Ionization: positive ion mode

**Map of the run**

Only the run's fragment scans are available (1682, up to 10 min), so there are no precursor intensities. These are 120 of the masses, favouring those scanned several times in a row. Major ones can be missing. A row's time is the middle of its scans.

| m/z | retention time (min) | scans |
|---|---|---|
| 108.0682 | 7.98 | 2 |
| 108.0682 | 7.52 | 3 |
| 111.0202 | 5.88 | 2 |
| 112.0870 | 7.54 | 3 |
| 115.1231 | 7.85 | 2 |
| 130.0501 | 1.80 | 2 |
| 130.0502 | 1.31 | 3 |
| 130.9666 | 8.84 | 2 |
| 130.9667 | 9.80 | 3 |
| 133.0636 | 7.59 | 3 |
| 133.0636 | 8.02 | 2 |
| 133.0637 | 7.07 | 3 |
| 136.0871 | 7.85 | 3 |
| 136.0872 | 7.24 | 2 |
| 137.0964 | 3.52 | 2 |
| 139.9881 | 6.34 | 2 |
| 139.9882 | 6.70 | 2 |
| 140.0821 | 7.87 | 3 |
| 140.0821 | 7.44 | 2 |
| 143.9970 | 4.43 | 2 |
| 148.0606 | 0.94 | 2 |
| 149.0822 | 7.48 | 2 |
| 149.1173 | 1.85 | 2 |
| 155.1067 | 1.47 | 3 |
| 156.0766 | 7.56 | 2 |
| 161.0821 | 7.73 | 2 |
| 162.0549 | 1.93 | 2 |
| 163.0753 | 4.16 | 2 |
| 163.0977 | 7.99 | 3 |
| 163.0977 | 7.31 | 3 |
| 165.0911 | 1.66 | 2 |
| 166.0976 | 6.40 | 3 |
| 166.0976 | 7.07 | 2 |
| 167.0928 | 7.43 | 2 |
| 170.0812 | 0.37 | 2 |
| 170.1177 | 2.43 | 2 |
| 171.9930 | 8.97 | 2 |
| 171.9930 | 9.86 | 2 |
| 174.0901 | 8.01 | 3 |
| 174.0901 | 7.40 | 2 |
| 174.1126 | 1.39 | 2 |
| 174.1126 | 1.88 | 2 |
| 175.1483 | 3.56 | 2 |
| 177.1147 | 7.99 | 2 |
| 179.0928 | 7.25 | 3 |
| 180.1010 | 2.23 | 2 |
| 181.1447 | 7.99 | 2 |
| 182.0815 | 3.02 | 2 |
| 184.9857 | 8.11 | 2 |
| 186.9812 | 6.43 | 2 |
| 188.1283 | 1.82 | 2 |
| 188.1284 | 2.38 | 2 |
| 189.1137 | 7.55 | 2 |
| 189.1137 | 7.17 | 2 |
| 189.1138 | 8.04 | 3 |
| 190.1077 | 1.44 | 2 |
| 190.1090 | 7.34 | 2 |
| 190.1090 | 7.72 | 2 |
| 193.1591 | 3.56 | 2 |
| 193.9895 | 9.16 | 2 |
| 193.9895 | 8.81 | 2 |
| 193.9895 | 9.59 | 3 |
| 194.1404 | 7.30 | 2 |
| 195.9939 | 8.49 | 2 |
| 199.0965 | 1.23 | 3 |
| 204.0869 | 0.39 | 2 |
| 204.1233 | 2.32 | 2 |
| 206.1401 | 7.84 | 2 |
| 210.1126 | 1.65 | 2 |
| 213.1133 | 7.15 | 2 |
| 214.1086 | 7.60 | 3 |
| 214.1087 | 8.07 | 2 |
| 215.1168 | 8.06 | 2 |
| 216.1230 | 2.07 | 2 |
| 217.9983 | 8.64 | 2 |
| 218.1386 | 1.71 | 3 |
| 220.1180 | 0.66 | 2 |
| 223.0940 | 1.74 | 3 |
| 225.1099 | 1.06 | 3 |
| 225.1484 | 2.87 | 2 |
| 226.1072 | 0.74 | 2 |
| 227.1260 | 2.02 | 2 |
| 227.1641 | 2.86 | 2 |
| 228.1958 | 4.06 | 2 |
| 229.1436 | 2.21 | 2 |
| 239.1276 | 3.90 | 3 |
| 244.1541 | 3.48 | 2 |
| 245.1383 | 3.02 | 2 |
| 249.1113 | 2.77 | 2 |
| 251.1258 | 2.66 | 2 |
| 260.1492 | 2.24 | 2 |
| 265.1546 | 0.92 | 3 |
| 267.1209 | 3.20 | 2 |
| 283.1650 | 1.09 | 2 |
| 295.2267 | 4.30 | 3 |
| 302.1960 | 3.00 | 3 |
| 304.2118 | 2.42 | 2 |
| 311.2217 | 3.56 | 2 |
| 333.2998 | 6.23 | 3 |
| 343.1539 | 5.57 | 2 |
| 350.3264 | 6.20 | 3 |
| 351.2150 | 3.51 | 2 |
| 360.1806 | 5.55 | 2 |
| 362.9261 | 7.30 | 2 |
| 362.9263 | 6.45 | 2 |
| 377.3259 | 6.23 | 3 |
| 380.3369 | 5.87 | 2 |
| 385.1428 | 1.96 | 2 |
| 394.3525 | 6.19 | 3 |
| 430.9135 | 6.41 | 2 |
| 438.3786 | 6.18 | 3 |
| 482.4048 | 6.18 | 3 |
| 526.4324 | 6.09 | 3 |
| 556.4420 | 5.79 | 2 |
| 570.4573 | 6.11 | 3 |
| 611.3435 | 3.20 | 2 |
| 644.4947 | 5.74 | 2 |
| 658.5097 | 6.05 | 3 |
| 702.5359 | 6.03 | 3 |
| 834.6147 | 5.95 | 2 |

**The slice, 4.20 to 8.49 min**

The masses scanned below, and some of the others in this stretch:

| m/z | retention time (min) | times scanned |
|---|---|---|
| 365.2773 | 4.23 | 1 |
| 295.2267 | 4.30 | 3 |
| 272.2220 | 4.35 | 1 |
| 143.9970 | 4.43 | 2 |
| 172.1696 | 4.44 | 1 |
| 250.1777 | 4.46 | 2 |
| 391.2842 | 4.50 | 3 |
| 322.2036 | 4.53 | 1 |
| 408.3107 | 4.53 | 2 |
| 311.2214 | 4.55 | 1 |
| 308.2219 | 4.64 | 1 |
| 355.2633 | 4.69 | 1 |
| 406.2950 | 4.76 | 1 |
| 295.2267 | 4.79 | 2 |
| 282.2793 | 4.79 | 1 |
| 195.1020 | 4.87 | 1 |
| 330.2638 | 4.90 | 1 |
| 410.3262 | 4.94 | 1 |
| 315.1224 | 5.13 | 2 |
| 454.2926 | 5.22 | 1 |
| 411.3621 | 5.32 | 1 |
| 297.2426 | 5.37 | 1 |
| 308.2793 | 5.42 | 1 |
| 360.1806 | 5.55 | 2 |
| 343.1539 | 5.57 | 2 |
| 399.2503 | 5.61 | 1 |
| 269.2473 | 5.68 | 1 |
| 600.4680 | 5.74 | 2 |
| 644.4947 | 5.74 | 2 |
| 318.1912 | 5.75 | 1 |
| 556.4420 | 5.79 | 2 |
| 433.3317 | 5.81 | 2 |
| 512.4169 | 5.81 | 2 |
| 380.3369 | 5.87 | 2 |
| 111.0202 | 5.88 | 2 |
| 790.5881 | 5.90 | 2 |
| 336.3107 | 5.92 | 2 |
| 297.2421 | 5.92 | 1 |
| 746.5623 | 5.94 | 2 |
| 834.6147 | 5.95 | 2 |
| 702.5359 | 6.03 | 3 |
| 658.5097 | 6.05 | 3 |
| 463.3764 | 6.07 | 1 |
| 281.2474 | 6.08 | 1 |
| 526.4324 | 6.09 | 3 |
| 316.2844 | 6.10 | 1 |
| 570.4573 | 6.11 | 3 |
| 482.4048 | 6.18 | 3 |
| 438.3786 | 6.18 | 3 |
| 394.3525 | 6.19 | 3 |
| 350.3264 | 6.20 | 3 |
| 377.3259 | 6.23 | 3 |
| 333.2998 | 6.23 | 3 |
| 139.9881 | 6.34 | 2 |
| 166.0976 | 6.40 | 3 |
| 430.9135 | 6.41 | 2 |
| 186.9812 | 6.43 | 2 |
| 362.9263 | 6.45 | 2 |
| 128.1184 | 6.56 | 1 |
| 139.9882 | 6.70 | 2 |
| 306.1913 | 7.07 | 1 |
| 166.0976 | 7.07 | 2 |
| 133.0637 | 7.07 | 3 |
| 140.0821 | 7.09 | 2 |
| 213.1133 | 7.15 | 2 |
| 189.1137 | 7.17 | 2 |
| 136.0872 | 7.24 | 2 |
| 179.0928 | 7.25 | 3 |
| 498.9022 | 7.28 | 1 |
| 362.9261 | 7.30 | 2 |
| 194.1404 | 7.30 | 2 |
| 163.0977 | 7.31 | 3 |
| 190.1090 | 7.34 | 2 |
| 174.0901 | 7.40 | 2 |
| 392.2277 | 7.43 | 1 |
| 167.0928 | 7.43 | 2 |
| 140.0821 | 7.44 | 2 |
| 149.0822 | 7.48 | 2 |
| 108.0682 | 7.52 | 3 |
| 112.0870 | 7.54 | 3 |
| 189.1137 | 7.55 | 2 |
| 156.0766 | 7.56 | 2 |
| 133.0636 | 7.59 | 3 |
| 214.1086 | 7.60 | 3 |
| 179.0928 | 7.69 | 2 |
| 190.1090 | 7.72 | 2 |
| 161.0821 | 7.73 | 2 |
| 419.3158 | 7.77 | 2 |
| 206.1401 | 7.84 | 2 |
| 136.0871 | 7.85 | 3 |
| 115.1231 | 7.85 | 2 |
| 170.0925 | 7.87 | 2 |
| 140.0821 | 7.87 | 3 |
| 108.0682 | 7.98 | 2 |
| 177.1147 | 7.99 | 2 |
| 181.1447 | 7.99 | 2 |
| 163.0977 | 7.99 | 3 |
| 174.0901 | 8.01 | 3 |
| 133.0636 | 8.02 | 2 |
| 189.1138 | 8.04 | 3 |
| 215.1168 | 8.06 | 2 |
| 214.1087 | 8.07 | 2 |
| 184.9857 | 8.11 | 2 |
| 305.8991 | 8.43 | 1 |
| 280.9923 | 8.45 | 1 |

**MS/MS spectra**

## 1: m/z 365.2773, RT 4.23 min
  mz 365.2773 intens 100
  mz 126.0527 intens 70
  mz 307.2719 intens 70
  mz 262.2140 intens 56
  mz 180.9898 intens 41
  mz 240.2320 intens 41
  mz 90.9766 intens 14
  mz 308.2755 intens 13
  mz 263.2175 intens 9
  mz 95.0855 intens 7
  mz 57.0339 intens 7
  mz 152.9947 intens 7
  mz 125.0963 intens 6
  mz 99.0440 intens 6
[M+Na]+ of C19H38N2O3; probably Lauramidopropyl betaine, CCCCCCCCCCCC(=O)NCCC[N+](C)(C)CC(=O)[O-] or a near isomer. Confidence 0.86.
Fragment ions:
- 57.0339 = C3H5O+
- 95.0855 = C7H11+
- 99.0440 = C5H7O2+
- 125.0963 = C8H13O+
- 126.0527 = C4H9NNaO2+
- 240.2320 = C15H30NO+ loss of C4H8NNaO2
- 262.2140 = C15H29NNaO+ loss of C4H9NO2
- 307.2719 = C17H36N2NaO+ loss of C2H2O2
- 365.2773 = precursor

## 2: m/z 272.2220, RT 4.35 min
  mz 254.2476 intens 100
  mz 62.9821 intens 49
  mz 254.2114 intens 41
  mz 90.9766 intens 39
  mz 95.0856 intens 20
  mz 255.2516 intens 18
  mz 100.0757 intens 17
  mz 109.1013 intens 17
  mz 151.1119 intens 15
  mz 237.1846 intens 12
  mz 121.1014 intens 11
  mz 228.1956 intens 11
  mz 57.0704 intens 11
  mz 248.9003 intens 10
Composition C15H30NO3+; not identified further. A better scan would help confirm this. Much of the strong signal is not assigned to this ion.

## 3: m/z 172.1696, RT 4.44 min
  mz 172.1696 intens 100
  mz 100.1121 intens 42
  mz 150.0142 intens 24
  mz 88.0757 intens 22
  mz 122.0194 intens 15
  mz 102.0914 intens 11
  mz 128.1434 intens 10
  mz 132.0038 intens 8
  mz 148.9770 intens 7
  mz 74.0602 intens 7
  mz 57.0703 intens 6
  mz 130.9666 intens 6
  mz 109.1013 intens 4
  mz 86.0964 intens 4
Likely formula C10H21NO ([M+H]+, ion C10H22NO+). Confidence 0.96.
Fragment ions:
- 57.0703 = C4H9+ loss of C6H13NO
- 74.0602 = C3H8NO+ loss of C7H14
- 86.0964 = C5H12N+ loss of C5H10O
- 88.0757 = C4H10NO+ loss of C6H12
- 100.1121 = C6H14N+ loss of C4H8O
- 102.0914 = C5H12NO+ loss of C5H10
- 109.1013 = C8H13+
- 128.1434 = C8H18N+ loss of C2H4O
- 172.1696 = precursor
Structure candidates for C10H21NO [M+H]+, most likely first:
- N,N-Dimethyloctanamide, CCCCCCCC(=O)N(C)C 0.08
- N-pentylpentanamide, CCCCCNC(=O)CCCC 0.05
- Decanamide, CCCCCCCCCC(N)=O 0.05
- not listed 0.82

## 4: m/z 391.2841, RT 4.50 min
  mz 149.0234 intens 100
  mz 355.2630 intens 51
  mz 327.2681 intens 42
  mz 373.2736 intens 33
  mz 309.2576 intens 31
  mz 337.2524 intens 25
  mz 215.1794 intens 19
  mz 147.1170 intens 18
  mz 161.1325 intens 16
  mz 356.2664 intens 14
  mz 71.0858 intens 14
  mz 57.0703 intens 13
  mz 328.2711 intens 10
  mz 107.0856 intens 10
[M+H]+ of C24H38O4; probably 12-Ketolithocholic acid, CC(CCC(=O)O)C1CCC2C3CCC4CC(O)CCC4(C)C3CC(=O)C12C or a near isomer. Confidence 0.75. Likely class: Steroids and steroid derivatives.
Fragment ions:
- 57.0703 = C4H9+
- 71.0858 = C5H11+
- 107.0856 = C8H11+
- 147.1170 = C11H15+
- 149.0234 = C8H5O3+
- 161.1325 = C12H17+
- 215.1794 = C16H23+ loss of C8H16O4
- 309.2576 = C23H33+
- 327.2681 = C23H35O+ loss of CH2O2 + H2O
- 337.2524 = C24H33O+ loss of 3 H2O
- 355.2630 = C24H35O2+ loss of 2 H2O
- 373.2736 = C24H37O3+ loss of H2O
Structure candidates for C24H38O4 [M+H]+, most likely first:
- 12-Ketolithocholic acid, CC(CCC(=O)O)C1CCC2C3CCC4CC(O)CCC4(C)C3CC(=O)C12C 0.28
- 3beta-Hydroxy-11-oxo-5beta-cholan-24-oic Acid, CC(CCC(=O)O)C1CCC2C3CCC4CC(O)CCC4(C)C3C(=O)CC12C 0.12
- 3alpha,7beta-Dihydroxy-5beta-chol-22-en-24-oic Acid, CC(C=CC(=O)O)C1CCC2C3C(O)CC4CC(O)CCC4(C)C3CCC12C 0.06
- 7beta-Hydroxy-12-oxo-5beta-cholan-24-oic Acid, CC(CCC(=O)O)C1CCC2C3C(O)CC4CCCCC4(C)C3CC(=O)C12C 0.05
- not listed 0.49

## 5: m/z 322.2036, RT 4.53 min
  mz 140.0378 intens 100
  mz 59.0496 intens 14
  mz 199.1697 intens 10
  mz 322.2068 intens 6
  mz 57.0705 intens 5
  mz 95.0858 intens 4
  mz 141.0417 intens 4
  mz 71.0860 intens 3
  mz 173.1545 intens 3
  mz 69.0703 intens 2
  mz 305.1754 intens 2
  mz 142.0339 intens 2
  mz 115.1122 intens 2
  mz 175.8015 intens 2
[M+H]+ of C15H31NO4S; probably 2-[dodecanoyl(methyl)amino]ethanesulfonic acid, CCCCCCCCCCCC(=O)N(C)CCS(=O)(=O)O or a near isomer. Confidence 0.73. Likely class: Fatty Acyls.
Fragment ions:
- 57.0705 = C4H9+
- 59.0496 = C3H7O+
- 140.0378 = C3H10NO3S+ loss of C12H22O
- 199.1697 = C12H23O2+ loss of C3H9NO2S
- 322.2068 = precursor

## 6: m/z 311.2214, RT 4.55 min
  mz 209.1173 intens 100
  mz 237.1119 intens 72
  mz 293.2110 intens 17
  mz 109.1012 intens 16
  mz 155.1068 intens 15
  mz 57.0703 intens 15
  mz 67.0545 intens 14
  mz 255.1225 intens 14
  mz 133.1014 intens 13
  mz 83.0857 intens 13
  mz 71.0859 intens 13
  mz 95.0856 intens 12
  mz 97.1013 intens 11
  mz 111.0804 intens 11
Composition C18H31O4+; not identified further. Confidence 0.99.
Fragment ions:
- 57.0703 = C4H9+
- 67.0545 = C5H7+
- 71.0859 = C5H11+
- 83.0857 = C6H11+
- 95.0856 = C7H11+
- 97.1013 = C7H13+
- 109.1012 = C8H13+
- 111.0804 = C7H11O+
- 133.1014 = C10H13+ loss of C8H18O4
- 155.1068 = C9H15O2+ loss of C9H16O2
- 209.1173 = C12H17O3+ loss of C6H14O
- 293.2110 = C18H29O3+ loss of H2O

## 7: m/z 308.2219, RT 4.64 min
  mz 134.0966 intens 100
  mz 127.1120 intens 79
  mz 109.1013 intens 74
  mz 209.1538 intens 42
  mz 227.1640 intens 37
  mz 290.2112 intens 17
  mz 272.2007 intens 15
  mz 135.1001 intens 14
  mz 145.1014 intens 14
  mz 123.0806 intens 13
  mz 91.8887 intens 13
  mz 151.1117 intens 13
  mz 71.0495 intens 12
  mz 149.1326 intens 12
Composition C18H30NO3+; not identified further. Confidence 0.99.
Fragment ions:
- 71.0495 = C4H7O+
- 109.1013 = C8H13+ loss of C10H17NO3
- 123.0806 = C8H11O+ loss of C10H19NO2
- 127.1120 = C8H15O+ loss of C10H15NO2
- 134.0966 = C9H12N+ loss of C9H18O3
- 145.1014 = C11H13+ loss of C7H17NO3
- 149.1326 = C11H17+ loss of C7H13NO3
- 151.1117 = C10H15O+ loss of C8H15NO2
- 209.1538 = C13H21O2+ loss of C5H9NO
- 227.1640 = C13H23O3+ loss of C5H7N
- 272.2007 = C18H26NO+ loss of 2 H2O
- 290.2112 = C18H28NO2+ loss of H2O

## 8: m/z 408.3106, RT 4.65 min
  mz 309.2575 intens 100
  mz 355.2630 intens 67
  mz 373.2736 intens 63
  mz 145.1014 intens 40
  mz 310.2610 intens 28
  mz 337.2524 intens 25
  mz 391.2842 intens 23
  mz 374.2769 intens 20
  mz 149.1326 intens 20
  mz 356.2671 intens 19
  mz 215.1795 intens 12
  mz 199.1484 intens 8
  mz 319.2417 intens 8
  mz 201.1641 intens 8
Formula C24H38O4, ion [M+NH4]+. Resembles 12-Ketolithocholic acid (C1CC2C3CCC4CC(O)CCC4(C)C3CC(=O)C2(C)C1C(C)CCC(=O)O) but not peak for peak; possibly an isomer.
Fragment ions:
- 145.1014 = C11H13+
- 149.1326 = C11H17+
- 199.1484 = C15H19+
- 201.1641 = C15H21+
- 215.1795 = C16H23+ loss of C8H19NO4
- 309.2575 = C23H33+
- 337.2524 = C24H33O+
- 355.2630 = C24H35O2+ loss of 2 H2O + NH3
- 373.2736 = C24H37O3+ loss of H2O + NH3
- 391.2842 = C24H39O4+ loss of NH3

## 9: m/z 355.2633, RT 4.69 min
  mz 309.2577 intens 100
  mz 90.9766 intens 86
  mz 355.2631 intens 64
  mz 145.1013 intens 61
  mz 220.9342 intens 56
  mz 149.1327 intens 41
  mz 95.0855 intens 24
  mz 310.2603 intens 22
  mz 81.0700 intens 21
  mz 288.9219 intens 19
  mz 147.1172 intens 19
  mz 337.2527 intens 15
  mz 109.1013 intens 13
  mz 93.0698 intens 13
Composition C24H35O2+; not identified further. Confidence 1.00.
Fragment ions:
- 81.0700 = C6H9+
- 93.0698 = C7H9+
- 95.0855 = C7H11+
- 109.1013 = C8H13+
- 145.1013 = C11H13+
- 147.1172 = C11H15+
- 149.1327 = C11H17+
- 309.2577 = C23H33+ loss of CH2O2
- 337.2527 = C24H33O+ loss of H2O
- 355.2631 = precursor
Structure candidates, most likely first:
- 12-Ketolithocholic acid, CC(CCC(=O)O)C1CCC2C3CCC4CC(O)CCC4(C)C3CC(=O)C12C as [M+H-2H2O]+ 0.16
- CC(C=CC(=O)O)C1CCC2C3CCC4CCCCC4(C)C3CC(=O)C12C as [M+H-H2O]+ 0.05
- not listed 0.79

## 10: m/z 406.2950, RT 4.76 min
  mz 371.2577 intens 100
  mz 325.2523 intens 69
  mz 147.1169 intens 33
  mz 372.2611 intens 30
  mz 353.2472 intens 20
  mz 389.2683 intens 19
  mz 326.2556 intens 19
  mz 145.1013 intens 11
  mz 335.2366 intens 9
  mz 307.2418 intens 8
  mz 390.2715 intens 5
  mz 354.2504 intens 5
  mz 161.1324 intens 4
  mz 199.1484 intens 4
Composition C24H40NO4+; not identified further. Confidence 1.00. Likely class: Steroids and steroid derivatives.
Fragment ions:
- 145.1013 = C11H13+
- 147.1169 = C11H15+
- 161.1324 = C12H17+
- 199.1484 = C15H19+
- 307.2418 = C23H31+
- 325.2523 = C23H33O+
- 335.2366 = C24H31O+
- 353.2472 = C24H33O2+ loss of 2 H2O + NH3
- 371.2577 = C24H35O3+ loss of H2O + NH3
- 389.2683 = C24H37O4+ loss of NH3

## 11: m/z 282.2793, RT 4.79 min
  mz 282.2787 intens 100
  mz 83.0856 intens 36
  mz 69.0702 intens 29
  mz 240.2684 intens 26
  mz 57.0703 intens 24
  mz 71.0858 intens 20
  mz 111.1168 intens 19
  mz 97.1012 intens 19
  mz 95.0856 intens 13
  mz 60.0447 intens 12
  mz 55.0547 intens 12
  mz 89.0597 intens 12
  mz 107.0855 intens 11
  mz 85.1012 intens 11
Composition C18H36NO+; not identified further. Confidence 1.00.
Fragment ions:
- 55.0547 = C4H7+
- 57.0703 = C4H9+
- 60.0447 = C2H6NO+
- 69.0702 = C5H9+
- 71.0858 = C5H11+
- 83.0856 = C6H11+ loss of C12H25NO
- 85.1012 = C6H13+ loss of C12H23NO
- 95.0856 = C7H11+ loss of C11H25NO
- 97.1012 = C7H13+ loss of C11H23NO
- 107.0855 = C8H11+
- 111.1168 = C8H15+ loss of C10H21NO
- 240.2684 = C16H34N+ loss of C2H2O
- 282.2787 = precursor
Structure candidates, most likely first:
- N-[(E)-hexadec-2-enyl]acetamide, CCCCCCCCCCCCCC=CCNC(C)=O as [M+H]+ 0.25
- N-[(2S,3R)-3-hydroxyhexadecan-2-yl]acetamide, CCCCCCCCCCCCCC(O)C(C)NC(C)=O as [M+H-H2O]+ 0.08
- not listed 0.67

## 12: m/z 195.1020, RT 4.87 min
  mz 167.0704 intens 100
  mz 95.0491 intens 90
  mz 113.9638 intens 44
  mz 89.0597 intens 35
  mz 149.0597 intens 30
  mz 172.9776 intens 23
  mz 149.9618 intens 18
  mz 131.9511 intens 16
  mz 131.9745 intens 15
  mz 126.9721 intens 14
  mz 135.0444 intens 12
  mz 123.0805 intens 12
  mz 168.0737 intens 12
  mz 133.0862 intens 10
Likely formula C11H14O3 ([M+H]+, ion C11H15O3+). Confidence 0.99.
Fragment ions:
- 95.0491 = C6H7O+ loss of C5H8O2
- 123.0805 = C8H11O+ loss of C3H4O2
- 135.0444 = C8H7O2+ loss of C3H8O
- 149.0597 = C9H9O2+ loss of C2H6O
- 167.0704 = C9H11O3+ loss of C2H4
Structure candidates for C11H14O3 [M+H]+, most likely first:
- Ethyl 4-ethoxybenzoate, CCOC(=O)c1ccc(OCC)cc1 0.41
- not listed 0.59

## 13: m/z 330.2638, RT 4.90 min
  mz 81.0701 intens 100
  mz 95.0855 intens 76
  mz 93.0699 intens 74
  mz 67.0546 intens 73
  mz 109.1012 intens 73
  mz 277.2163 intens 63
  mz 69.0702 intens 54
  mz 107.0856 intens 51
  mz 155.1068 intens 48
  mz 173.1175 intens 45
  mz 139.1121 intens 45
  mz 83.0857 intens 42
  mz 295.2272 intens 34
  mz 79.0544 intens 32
Composition C18H36NO4+; not identified further. Confidence 1.00.
Fragment ions:
- 67.0546 = C5H7+
- 69.0702 = C5H9+
- 79.0544 = C6H7+
- 81.0701 = C6H9+
- 83.0857 = C6H11+
- 93.0699 = C7H9+
- 95.0855 = C7H11+
- 107.0856 = C8H11+
- 109.1012 = C8H13+
- 139.1121 = C9H15O+ loss of C9H21NO3
- 155.1068 = C9H15O2+ loss of C9H21NO2
- 173.1175 = C9H17O3+ loss of C9H19NO
- 277.2163 = C18H29O2+ loss of 2 H2O + NH3
- 295.2272 = C18H31O3+ loss of H2O + NH3

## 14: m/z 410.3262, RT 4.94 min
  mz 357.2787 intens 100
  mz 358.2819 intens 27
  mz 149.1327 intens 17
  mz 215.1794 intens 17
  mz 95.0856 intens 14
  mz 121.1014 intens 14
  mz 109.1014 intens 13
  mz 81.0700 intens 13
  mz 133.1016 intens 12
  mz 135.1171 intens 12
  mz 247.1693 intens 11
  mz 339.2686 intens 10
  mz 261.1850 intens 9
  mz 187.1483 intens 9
Level 3: C24H40O4 | [M+NH4]+ | Deoxycholic acid or isomer | C1(C(C)CCC(=O)O)CCC2C3CCC4CC(O)CCC4(C)C3CC(O)C12C Could also be ChenoDeoxyCholic acid (CC(CCC(=O)O)C1CCC2C3C(O)CC4CC(O)CCC4(C)C3CCC12C).
Fragment ions:
- 81.0700 = C6H9+
- 95.0856 = C7H11+
- 109.1014 = C8H13+
- 121.1014 = C9H13+
- 133.1016 = C10H13+
- 135.1171 = C10H15+
- 149.1327 = C11H17+
- 187.1483 = C14H19+
- 215.1794 = C16H23+
- 339.2686 = C24H35O+
- 357.2787 = C24H37O2+ loss of 2 H2O + NH3

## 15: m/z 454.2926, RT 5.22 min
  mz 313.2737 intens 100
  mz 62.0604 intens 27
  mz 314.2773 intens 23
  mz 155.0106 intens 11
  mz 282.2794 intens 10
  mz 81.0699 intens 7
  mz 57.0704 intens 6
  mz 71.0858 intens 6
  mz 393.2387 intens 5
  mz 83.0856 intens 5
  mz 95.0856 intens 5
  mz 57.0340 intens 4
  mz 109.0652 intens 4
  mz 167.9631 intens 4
lysophosphatidylethanolamine; LPE 16:0; C21H44NO7P; [M+H]+.
Fragment ions:
- 57.0340 = C3H5O+
- 57.0704 = C4H9+
- 62.0604 = C2H8NO+
- 71.0858 = C5H11+
- 81.0699 = C6H9+
- 83.0856 = C6H11+
- 95.0856 = C7H11+
- 155.0106 = C3H8O5P+
- 282.2794 = C18H36NO+ loss of C3H9O6P
- 313.2737 = C19H37O3+ loss of C2H8NO4P

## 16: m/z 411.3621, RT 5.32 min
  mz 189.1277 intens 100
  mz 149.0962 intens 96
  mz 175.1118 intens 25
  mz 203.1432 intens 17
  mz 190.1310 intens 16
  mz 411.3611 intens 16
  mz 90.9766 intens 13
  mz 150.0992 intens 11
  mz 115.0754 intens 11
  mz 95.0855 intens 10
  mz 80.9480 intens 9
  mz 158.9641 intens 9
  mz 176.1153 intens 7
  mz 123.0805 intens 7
Tentatively CC(C)=CCCC(C)CCCC(C)=CCCC1(C)CCc2cc(C)c(C)c(C)c2O1 or a related isomer (C29H46O, [M+H]+). Confidence 0.51. Likely class: Prenol lipids.
Fragment ions:
- 95.0855 = C7H11+
- 123.0805 = C8H11O+
- 149.0962 = C10H13O+
- 175.1118 = C12H15O+
- 189.1277 = C13H17O+
- 203.1432 = C14H19O+
- 411.3611 = precursor
Structure candidates, most likely first:
- CC(C)=CCCC(C)CCCC(C)=CCCC1(C)CCc2cc(C)c(C)c(C)c2O1 as [M+H]+ 0.09
- CC(C)=CCCC(C)CCCC(C)CCCC1(C)CCc2c(C)c(O)c(C)c(C)c2O1 as [M+H-H2O]+ 0.06
- CC(C)=CCCC(C)CCCC(C)=CCCC1(C)CCc2c(C)cc(C)c(C)c2O1 as [M+H]+ (in silico) 0.03
- not listed 0.82

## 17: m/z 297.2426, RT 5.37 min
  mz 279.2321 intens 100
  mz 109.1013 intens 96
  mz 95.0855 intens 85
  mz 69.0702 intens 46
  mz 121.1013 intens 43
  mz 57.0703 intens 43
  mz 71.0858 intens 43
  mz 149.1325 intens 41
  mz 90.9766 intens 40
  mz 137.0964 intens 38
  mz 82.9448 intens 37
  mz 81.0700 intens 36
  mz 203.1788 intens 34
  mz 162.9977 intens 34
Composition C18H33O3+; not identified further. Confidence 0.99.
Fragment ions:
- 57.0703 = C4H9+
- 69.0702 = C5H9+
- 71.0858 = C5H11+
- 81.0700 = C6H9+
- 95.0855 = C7H11+
- 109.1013 = C8H13+ loss of C10H20O3
- 121.1013 = C9H13+ loss of C9H20O3
- 137.0964 = C9H13O+ loss of C9H20O2
- 149.1325 = C11H17+ loss of C7H16O3
- 203.1788 = C15H23+
- 279.2321 = C18H31O2+ loss of H2O

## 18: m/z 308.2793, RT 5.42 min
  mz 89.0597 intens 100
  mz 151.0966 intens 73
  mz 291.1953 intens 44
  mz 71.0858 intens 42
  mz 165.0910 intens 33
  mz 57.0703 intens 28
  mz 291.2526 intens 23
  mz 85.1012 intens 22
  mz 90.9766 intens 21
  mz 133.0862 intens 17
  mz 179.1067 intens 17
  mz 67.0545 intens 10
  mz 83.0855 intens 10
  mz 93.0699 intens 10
Likely formula C16H34O4 ([M+NH4]+, ion C16H38NO4+). Confidence 0.92. Likely class: Organooxygen compounds.
Fragment ions:
- 57.0703 = C4H9+
- 67.0545 = C5H7+
- 71.0858 = C5H11+
- 83.0855 = C6H11+
- 85.1012 = C6H13+
- 93.0699 = C7H9+
- 151.0966 = C6H15O4+ loss of C10H23N
- 291.2526 = C16H35O4+ loss of NH3
Structure candidates for C16H34O4 [M+NH4]+, most likely first:
- 2-[2-(2-decoxyethoxy)ethoxy]ethanol, CCCCCCCCCCOCCOCCOCCO 0.49
- 2-[2-[2-(8-methylnonoxy)ethoxy]ethoxy]ethanol, CC(C)CCCCCCCOCCOCCOCCO 0.14
- 2-[2-[2-(3-methylnonoxy)ethoxy]ethoxy]ethanol, CCCCCCC(C)CCOCCOCCOCCO 0.06
- 2-[2-[2-(7-methylnonoxy)ethoxy]ethoxy]ethanol, CCC(C)CCCCCCOCCOCCOCCO 0.04
- not listed 0.27

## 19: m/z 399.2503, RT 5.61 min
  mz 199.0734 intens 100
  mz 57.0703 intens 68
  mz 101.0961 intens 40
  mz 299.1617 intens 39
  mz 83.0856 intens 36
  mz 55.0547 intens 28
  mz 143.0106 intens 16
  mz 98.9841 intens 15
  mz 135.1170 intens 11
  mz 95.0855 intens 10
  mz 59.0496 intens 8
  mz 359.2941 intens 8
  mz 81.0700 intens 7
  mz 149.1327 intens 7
Best structure, with high confidence: Tri(butoxyethyl)phosphate, CCCCOCCOP(=O)(OCCOCCCC)OCCOCCCC (C18H39O7P, [M+H]+). Confidence 0.94. Likely class: Organic phosphoric acids and derivatives.
Fragment ions:
- 55.0547 = C4H7+
- 57.0703 = C4H9+ (piece *CCCC)
- 59.0496 = C3H7O+
- 81.0700 = C6H9+
- 83.0856 = C6H11+
- 95.0855 = C7H11+
- 98.9841 = H4O4P+
- 101.0961 = C6H13O+ (piece *CCOCCCC)
- 135.1170 = C10H15+
- 143.0106 = C2H8O5P+
- 149.1327 = C11H17+
- 199.0734 = C6H16O5P+
- 299.1617 = C12H28O6P+ (piece *OP(=O)(OCCOCCCC)OCCOCCCC)
Structure candidates for C18H39O7P [M+H]+, most likely first:
- Tri(butoxyethyl)phosphate, CCCCOCCOP(=O)(OCCOCCCC)OCCOCCCC 0.94
- not listed 0.06

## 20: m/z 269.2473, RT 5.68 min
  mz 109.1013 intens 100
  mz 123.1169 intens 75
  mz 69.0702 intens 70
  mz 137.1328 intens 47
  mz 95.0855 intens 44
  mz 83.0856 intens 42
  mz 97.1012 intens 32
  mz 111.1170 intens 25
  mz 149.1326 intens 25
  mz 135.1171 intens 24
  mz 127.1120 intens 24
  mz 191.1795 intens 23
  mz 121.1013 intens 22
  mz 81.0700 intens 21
Likely formula C17H32O2 ([M+H]+, ion C17H33O2+). Confidence 0.86.
Fragment ions:
- 69.0702 = C5H9+
- 81.0700 = C6H9+ loss of C11H24O2
- 83.0856 = C6H11+ loss of C11H22O2
- 95.0855 = C7H11+ loss of C10H22O2
- 97.1012 = C7H13+ loss of C10H20O2
- 109.1013 = C8H13+ loss of C9H20O2
- 111.1170 = C8H15+ loss of C9H18O2
- 121.1013 = C9H13+
- 123.1169 = C9H15+ loss of C8H18O2
- 127.1120 = C8H15O+ loss of C9H18O
- 135.1171 = C10H15+
- 137.1328 = C10H17+ loss of C7H16O2
- 191.1795 = C14H23+
Structure candidates for C17H32O2 [M+H]+, most likely first:
- CC(O)CC1C(C)(O)CCC2C(C)(C)CCCC21C 0.16
- not listed 0.84

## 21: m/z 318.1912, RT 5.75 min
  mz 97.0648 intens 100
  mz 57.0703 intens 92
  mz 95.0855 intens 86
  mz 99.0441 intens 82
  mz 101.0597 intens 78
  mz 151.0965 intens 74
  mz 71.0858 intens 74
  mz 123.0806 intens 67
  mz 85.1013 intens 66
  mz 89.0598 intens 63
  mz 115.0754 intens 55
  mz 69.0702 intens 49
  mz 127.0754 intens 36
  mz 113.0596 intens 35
Likely formula C15H24O6 ([M+NH4]+, ion C15H28NO6+). Confidence 0.97.
Fragment ions:
- 57.0703 = C4H9+
- 69.0702 = C5H9+
- 71.0858 = C5H11+
- 85.1013 = C6H13+
- 89.0598 = C4H9O2+
- 95.0855 = C7H11+
- 97.0648 = C6H9O+
- 99.0441 = C5H7O2+
- 101.0597 = C5H9O2+
- 113.0596 = C6H9O2+
- 115.0754 = C6H11O2+
- 123.0806 = C8H11O+ loss of C7H17NO5
- 127.0754 = C7H11O2+ loss of C8H17NO4
- 151.0965 = C6H15O4+ loss of C9H13NO2

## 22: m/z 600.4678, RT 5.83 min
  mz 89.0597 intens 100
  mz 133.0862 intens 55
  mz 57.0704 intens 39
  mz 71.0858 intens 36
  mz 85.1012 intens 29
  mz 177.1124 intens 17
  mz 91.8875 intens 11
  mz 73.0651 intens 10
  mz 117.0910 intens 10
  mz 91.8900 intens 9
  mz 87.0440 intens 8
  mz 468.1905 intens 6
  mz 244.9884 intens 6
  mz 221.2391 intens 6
Formula C30H62O10, ion [M+NH4]+. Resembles Polidocanol (O(CCOCCOCCCCCCCCCCCC)CCOCCOCCOCCOCCOCCOCCO) but not peak for peak; possibly an isomer. Chain isomers are possible. Compound class: Organic oxygen compounds / Organooxygen compounds.
Fragment ions:
- 57.0704 = C4H9+
- 71.0858 = C5H11+
- 73.0651 = C4H9O+
- 85.1012 = C6H13+
- 89.0597 = C4H9O2+
- 117.0910 = C6H13O2+
- 133.0862 = C6H13O3+
- 177.1124 = C8H17O4+

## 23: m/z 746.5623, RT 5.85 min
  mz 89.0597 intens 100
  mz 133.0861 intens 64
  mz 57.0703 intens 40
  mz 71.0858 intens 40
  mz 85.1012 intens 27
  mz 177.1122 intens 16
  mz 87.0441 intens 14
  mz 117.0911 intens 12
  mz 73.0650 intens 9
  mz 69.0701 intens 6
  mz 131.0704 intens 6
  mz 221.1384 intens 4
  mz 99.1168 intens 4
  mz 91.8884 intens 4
Likely formula C37H76O13 ([M+NH4]+, ion C37H80NO13+). Confidence 0.98.
Fragment ions:
- 57.0703 = C4H9+
- 69.0701 = C5H9+
- 71.0858 = C5H11+
- 73.0650 = C4H9O+
- 85.1012 = C6H13+
- 87.0441 = C4H7O2+
- 89.0597 = C4H9O2+
- 117.0911 = C6H13O2+
- 131.0704 = C6H11O3+
- 133.0861 = C6H13O3+
- 177.1122 = C8H17O4+
- 221.1384 = C10H21O5+

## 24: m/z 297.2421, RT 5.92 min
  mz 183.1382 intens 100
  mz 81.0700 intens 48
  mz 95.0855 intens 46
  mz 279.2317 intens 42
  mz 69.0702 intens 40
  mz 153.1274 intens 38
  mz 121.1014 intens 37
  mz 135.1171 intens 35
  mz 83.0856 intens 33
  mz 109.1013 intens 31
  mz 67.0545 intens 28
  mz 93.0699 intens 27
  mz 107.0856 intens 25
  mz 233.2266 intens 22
Composition C18H33O3+; not identified further. Confidence 1.00.
Fragment ions:
- 67.0545 = C5H7+
- 69.0702 = C5H9+
- 81.0700 = C6H9+
- 83.0856 = C6H11+
- 93.0699 = C7H9+
- 95.0855 = C7H11+
- 107.0856 = C8H11+ loss of C10H22O3
- 109.1013 = C8H13+ loss of C10H20O3
- 121.1014 = C9H13+ loss of C9H20O3
- 135.1171 = C10H15+ loss of C8H18O3
- 153.1274 = C10H17O+ loss of C8H16O2
- 183.1382 = C11H19O2+ loss of C7H14O
- 233.2266 = C17H29+ loss of CH2O2 + H2O
- 279.2317 = C18H31O2+ loss of H2O

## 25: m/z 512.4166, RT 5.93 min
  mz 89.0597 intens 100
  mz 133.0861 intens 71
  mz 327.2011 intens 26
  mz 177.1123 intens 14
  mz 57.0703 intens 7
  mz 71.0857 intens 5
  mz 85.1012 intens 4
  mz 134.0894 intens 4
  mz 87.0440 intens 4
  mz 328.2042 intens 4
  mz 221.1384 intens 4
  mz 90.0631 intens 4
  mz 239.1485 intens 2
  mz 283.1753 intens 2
Likely formula C26H54O8 ([M+NH4]+, ion C26H58NO8+). Confidence 0.95. Likely class: Organooxygen compounds.
Fragment ions:
- 57.0703 = C4H9+
- 71.0857 = C5H11+
- 85.1012 = C6H13+
- 87.0440 = C4H7O2+
- 89.0597 = C4H9O2+
- 133.0861 = C6H13O3+
- 177.1123 = C8H17O4+
- 327.2011 = C14H31O8+ loss of C12H27N

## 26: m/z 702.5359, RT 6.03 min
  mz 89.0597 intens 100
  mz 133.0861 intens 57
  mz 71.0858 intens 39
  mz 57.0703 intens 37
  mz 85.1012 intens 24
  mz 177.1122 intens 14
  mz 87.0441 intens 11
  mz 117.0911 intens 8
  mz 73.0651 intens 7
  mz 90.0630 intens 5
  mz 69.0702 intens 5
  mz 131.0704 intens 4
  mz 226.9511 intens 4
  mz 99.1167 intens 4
Likely formula C35H72O12 ([M+NH4]+, ion C35H76NO12+). Confidence 0.96. Likely class: Organooxygen compounds.
Fragment ions:
- 57.0703 = C4H9+
- 69.0702 = C5H9+
- 71.0858 = C5H11+
- 73.0651 = C4H9O+
- 85.1012 = C6H13+
- 87.0441 = C4H7O2+
- 89.0597 = C4H9O2+
- 117.0911 = C6H13O2+
- 133.0861 = C6H13O3+
- 177.1122 = C8H17O4+

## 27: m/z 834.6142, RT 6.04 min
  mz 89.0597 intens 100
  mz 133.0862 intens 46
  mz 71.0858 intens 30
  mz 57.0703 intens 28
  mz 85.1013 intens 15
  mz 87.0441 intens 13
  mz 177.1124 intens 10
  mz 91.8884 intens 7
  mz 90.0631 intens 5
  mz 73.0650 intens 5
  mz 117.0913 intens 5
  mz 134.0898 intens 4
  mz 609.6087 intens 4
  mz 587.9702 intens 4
Likely formula C41H84O15 ([M+NH4]+, ion C41H88NO15+). Confidence 0.81. Likely class: Organooxygen compounds.
Fragment ions:
- 57.0703 = C4H9+
- 71.0858 = C5H11+
- 73.0650 = C4H9O+
- 85.1013 = C6H13+
- 87.0441 = C4H7O2+
- 89.0597 = C4H9O2+
- 117.0913 = C6H13O2+
- 133.0862 = C6H13O3+
- 177.1124 = C8H17O4+
Structure candidates for C41H84O15 [M+NH4]+, most likely first:
- CCCCCCCCCCCCCOCCOCCOCCOCCOCCOCCOCCOCCOCCOCCOCCOCCOCCOCCO 0.28
- CC(C)CCCCCCCCCCOCCOCCOCCOCCOCCOCCOCCOCCOCCOCCOCCOCCOCCOCCO 0.06
- not listed 0.66

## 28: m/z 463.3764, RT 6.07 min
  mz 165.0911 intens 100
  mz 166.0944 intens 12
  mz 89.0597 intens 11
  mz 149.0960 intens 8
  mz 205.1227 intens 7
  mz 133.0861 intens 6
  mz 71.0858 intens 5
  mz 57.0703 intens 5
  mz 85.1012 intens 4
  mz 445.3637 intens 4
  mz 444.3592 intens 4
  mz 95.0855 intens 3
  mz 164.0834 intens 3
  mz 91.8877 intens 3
Likely formula C29H50O4 ([M+H]+, ion C29H51O4+). Confidence 0.90. Likely class: Prenol lipids.
Fragment ions:
- 57.0703 = C4H9+
- 71.0858 = C5H11+
- 85.1012 = C6H13+
- 149.0960 = C10H13O+
- 165.0911 = C10H13O2+
- 205.1227 = C13H17O2+

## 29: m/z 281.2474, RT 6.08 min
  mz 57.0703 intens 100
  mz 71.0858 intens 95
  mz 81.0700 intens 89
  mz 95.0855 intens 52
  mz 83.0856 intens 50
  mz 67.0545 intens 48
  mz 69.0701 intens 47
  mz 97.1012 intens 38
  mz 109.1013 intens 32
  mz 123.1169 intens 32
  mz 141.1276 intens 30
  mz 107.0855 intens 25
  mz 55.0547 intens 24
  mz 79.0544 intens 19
Composition C18H33O2+; not identified further. Confidence 1.00. Likely class: Fatty Acyls.
Fragment ions:
- 55.0547 = C4H7+
- 57.0703 = C4H9+
- 67.0545 = C5H7+
- 69.0701 = C5H9+
- 71.0858 = C5H11+
- 79.0544 = C6H7+
- 81.0700 = C6H9+
- 83.0856 = C6H11+ loss of C12H22O2
- 95.0855 = C7H11+ loss of C11H22O2
- 97.1012 = C7H13+ loss of C11H20O2
- 107.0855 = C8H11+ loss of C10H22O2
- 109.1013 = C8H13+ loss of C10H20O2
- 123.1169 = C9H15+ loss of C9H18O2
- 141.1276 = C9H17O+ loss of C9H16O

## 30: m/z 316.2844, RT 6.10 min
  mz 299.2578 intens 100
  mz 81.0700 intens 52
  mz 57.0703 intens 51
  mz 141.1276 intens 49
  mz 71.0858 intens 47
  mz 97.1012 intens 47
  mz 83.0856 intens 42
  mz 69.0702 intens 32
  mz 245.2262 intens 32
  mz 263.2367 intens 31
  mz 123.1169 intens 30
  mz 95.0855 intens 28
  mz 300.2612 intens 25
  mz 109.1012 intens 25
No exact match. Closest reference: Neodihydroprotolichesterinic acid, CC1C(=O)OC(CCCCCCCCCC(C)(C)C)C1C(=O)O ([M+NH4]+ 344.2795), shifted by -27.9949 (-CO). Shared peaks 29, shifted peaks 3. So [M+NH4]+ of C18H34O3. The formula is firmer than the structure.
Fragment ions:
- 57.0703 = C4H9+
- 69.0702 = C5H9+
- 71.0858 = C5H11+
- 81.0700 = C6H9+
- 83.0856 = C6H11+
- 95.0855 = C7H11+
- 97.1012 = C7H13+
- 109.1012 = C8H13+
- 123.1169 = C9H15+
- 245.2262 = C18H29+
- 263.2367 = C18H31O+ loss of 2 H2O + NH3
- 299.2578 = C18H35O3+ loss of NH3

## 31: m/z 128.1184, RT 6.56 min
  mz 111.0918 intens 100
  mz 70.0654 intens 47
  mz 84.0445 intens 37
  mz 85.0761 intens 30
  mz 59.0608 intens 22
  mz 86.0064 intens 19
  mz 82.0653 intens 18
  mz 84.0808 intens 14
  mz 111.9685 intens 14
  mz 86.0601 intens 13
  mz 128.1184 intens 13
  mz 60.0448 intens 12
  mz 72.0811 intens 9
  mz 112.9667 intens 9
Likely formula C6H13N3 ([M+H]+, ion C6H14N3+). Confidence 0.79.
Fragment ions:
- 59.0608 = C2H7N2+ loss of C4H7N
- 70.0654 = C4H8N+ loss of C2H6N2
- 72.0811 = C4H10N+ loss of C2H4N2
- 82.0653 = C5H8N+ loss of CH6N2
- 84.0808 = C5H10N+ loss of CH4N2
- 85.0761 = C4H9N2+ loss of C2H5N
- 111.0918 = C6H11N2+ loss of NH3
- 128.1184 = precursor

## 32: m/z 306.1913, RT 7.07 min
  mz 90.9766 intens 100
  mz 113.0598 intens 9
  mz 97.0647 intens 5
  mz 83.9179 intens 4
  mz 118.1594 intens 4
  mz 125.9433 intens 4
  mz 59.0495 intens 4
Ion formula probably C14H28NO6+. The call may need more than this one scan. Much of the strong signal is not assigned to this ion.

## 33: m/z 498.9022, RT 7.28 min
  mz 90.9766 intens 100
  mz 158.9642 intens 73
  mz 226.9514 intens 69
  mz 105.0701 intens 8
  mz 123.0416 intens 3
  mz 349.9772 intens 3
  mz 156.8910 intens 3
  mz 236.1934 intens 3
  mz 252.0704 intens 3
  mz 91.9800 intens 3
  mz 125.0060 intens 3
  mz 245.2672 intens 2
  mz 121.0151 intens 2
Reads as salt cluster ion. Confidence 0.96.

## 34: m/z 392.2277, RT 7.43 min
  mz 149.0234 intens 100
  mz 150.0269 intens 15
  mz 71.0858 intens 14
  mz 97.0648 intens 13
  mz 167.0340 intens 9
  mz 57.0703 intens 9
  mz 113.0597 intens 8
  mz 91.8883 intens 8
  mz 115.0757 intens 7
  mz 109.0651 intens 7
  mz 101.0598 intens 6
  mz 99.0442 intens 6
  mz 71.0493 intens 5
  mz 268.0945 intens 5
Ion formula probably C18H34NO8+. Confidence 0.76.
Fragment ions:
- 57.0703 = C4H9+
- 71.0493 = C4H7O+
- 71.0858 = C5H11+
- 97.0648 = C6H9O+
- 99.0442 = C5H7O2+
- 101.0598 = C5H9O2+
- 109.0651 = C7H9O+
- 113.0597 = C6H9O2+
- 115.0757 = C6H11O2+
- 149.0234 = C8H5O3+
- 167.0340 = C8H7O4+

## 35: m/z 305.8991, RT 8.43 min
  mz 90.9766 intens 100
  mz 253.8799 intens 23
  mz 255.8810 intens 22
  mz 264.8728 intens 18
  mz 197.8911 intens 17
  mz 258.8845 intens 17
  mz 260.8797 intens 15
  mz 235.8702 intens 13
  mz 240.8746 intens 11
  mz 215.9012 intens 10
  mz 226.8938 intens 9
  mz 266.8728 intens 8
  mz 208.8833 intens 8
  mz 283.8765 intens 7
Reads as inorganic or metal-containing ion. Confidence 0.80.

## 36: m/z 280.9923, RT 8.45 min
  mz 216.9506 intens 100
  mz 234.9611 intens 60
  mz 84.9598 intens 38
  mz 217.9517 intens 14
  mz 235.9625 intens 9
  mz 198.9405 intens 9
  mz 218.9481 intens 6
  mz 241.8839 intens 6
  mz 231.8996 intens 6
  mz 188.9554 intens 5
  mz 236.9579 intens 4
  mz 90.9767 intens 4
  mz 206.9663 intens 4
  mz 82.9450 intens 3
Reads as inorganic or metal-containing ion. Confidence 0.80.

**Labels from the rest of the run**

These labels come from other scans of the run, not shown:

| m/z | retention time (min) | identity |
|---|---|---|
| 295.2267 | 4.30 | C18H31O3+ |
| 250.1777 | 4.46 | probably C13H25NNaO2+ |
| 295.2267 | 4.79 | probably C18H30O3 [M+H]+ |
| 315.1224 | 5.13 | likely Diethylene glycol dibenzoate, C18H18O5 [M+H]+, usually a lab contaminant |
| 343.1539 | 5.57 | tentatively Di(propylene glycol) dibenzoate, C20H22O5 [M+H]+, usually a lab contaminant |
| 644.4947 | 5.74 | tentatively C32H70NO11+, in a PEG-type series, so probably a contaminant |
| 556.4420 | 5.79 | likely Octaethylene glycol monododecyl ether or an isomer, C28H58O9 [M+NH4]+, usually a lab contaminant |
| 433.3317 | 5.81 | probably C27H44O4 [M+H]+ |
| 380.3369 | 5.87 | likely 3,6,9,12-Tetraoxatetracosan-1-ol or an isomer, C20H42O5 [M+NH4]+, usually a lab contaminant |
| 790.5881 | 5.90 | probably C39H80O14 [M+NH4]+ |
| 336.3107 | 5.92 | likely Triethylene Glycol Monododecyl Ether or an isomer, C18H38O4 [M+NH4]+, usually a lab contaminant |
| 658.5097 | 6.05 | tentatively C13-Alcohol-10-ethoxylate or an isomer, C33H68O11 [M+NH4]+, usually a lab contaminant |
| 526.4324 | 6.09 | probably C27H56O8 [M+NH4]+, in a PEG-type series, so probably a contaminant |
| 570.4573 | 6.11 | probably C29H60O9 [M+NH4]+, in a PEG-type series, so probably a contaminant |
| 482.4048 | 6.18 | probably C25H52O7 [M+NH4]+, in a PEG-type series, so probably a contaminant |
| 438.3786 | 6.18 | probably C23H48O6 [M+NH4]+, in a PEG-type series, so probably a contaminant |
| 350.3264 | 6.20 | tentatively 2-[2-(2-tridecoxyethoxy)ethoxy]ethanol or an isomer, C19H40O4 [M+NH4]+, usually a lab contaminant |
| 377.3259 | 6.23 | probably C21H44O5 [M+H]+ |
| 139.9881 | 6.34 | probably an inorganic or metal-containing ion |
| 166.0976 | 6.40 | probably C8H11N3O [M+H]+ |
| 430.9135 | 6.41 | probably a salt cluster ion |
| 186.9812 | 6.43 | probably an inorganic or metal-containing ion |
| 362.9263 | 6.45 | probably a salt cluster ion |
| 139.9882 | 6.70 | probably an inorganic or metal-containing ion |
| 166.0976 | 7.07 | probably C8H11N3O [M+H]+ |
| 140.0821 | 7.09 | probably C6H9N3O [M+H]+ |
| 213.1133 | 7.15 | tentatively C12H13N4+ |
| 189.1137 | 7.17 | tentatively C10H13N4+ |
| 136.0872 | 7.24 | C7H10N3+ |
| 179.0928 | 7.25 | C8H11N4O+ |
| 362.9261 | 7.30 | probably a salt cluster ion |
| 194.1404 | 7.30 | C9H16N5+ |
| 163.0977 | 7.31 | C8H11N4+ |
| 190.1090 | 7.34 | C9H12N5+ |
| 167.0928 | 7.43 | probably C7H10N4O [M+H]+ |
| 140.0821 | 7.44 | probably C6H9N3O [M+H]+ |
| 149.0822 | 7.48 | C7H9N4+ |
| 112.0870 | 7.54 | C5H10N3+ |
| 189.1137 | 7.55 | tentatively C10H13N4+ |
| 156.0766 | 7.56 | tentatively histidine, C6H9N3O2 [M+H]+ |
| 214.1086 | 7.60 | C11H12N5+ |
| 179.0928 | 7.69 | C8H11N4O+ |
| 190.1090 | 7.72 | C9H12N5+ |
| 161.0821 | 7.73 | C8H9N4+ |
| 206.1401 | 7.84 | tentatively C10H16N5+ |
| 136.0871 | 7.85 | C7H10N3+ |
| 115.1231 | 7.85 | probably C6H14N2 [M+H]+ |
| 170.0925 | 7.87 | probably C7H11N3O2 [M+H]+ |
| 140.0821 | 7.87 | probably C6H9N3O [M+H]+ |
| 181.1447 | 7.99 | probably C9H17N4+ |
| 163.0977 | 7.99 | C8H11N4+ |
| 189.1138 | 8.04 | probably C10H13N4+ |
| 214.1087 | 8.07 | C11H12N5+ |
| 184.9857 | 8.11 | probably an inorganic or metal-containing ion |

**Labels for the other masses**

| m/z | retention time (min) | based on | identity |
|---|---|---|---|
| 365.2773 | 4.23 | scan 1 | likely Lauramidopropyl betaine or an isomer, C19H38N2O3 [M+Na]+, usually a lab contaminant |
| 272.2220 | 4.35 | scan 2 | probably C15H30NO3+ (the spectrum may be mixed) |
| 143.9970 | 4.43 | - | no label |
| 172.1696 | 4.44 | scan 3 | probably C10H21NO [M+H]+ |
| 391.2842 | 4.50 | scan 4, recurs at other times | likely 12-Ketolithocholic acid or an isomer, C24H38O4 [M+H]+ (perhaps background, or a peak's tail) |
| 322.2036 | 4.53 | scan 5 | likely 2-[dodecanoyl(methyl)amino]ethanesulfonic acid or an isomer, C15H31NO4S [M+H]+, usually a lab contaminant |
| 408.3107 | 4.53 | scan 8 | tentatively 12-Ketolithocholic acid or an isomer, C24H38O4 [M+NH4]+ |
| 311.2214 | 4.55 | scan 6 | C18H31O4+ |
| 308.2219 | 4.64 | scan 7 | C18H30NO3+ |
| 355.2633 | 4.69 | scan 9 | C24H35O2+ |
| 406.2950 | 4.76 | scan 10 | C24H40NO4+ |
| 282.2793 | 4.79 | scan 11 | C18H36NO+ |
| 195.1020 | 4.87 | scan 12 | probably C11H14O3 [M+H]+ |
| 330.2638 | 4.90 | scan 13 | C18H36NO4+ |
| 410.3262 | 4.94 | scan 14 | tentatively Deoxycholic acid or an isomer, C24H40O4 [M+NH4]+ |
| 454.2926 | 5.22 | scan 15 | LPE 16:0, C21H44NO7P [M+H]+ |
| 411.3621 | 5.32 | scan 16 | tentatively CC(C)=CCCC(C)CCCC(C)=CCCC1(C)CCc2cc(C)c(C)c(C)c2O1 or an isomer, C29H46O [M+H]+ |
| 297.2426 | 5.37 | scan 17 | C18H33O3+ |
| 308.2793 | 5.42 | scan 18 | probably C16H34O4 [M+NH4]+ |
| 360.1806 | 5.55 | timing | probably [M+NH4]+ of the molecule that gives 343.1539 (tentatively Di(propylene glycol) dibenzoate), usually a lab contaminant |
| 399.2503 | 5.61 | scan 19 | Tri(butoxyethyl)phosphate, C18H39O7P [M+H]+, usually a lab contaminant |
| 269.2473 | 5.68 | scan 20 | probably C17H32O2 [M+H]+ |
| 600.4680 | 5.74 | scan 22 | tentatively Polidocanol or an isomer, C30H62O10 [M+NH4]+, usually a lab contaminant |
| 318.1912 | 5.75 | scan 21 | probably C15H24O6 [M+NH4]+ |
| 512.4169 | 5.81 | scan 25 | probably C26H54O8 [M+NH4]+, in a PEG-type series, so probably a contaminant |
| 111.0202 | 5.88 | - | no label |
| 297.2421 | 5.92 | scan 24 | C18H33O3+ |
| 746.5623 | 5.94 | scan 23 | probably C37H76O13 [M+NH4]+ |
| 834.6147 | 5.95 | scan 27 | probably C41H84O15 [M+NH4]+ |
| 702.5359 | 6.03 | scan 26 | probably C35H72O12 [M+NH4]+ |
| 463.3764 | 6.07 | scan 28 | probably C29H50O4 [M+H]+ |
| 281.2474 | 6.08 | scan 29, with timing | probably [M+H-H2O]+ of the molecule that gives 316.2844 (C18H34O3) |
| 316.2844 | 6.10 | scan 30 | probably C18H34O3 [M+NH4]+ |
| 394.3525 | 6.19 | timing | probably [M+NH4]+ of the molecule that gives 377.3259 (C21H44O5) |
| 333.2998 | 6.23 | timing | probably [M+H]+ of the molecule that gives 350.3264 (tentatively 2-[2-(2-tridecoxyethoxy)ethoxy]ethanol or an isomer), usually a lab contaminant |
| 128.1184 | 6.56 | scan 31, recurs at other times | probably C6H13N3 [M+H]+ (perhaps background, or a peak's tail) |
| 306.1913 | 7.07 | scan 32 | tentatively C14H28NO6+ (the spectrum may be mixed) |
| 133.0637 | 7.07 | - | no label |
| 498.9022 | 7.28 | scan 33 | probably a salt cluster ion |
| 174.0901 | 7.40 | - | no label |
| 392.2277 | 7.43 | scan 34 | tentatively C18H34NO8+ |
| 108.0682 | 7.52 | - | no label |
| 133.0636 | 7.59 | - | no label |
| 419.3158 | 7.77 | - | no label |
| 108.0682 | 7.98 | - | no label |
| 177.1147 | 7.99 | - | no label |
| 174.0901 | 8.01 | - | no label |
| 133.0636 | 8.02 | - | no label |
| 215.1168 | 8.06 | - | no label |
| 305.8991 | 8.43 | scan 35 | probably an inorganic or metal-containing ion |
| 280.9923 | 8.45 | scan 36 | probably an inorganic or metal-containing ion |

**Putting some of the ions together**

- At 5.57 min, 2 masses probably come from one molecule, tentatively Di(propylene glycol) dibenzoate (C20H22O5), usually a lab contaminant: 343.1539 [M+H]+ and 360.1806 [M+NH4]+.
- At 6.10 min, 2 masses probably come from one molecule, C18H34O3: 316.2844 [M+NH4]+ and 281.2474 [M+H-H2O]+.
- At 6.20 min, 2 masses probably come from one molecule, tentatively 2-[2-(2-tridecoxyethoxy)ethoxy]ethanol or an isomer (C19H40O4), usually a lab contaminant: 350.3264 [M+NH4]+ and 333.2998 [M+H]+.
- At 6.23 min, 2 masses probably come from one molecule, C21H44O5: 377.3259 [M+H]+ and 394.3525 [M+NH4]+.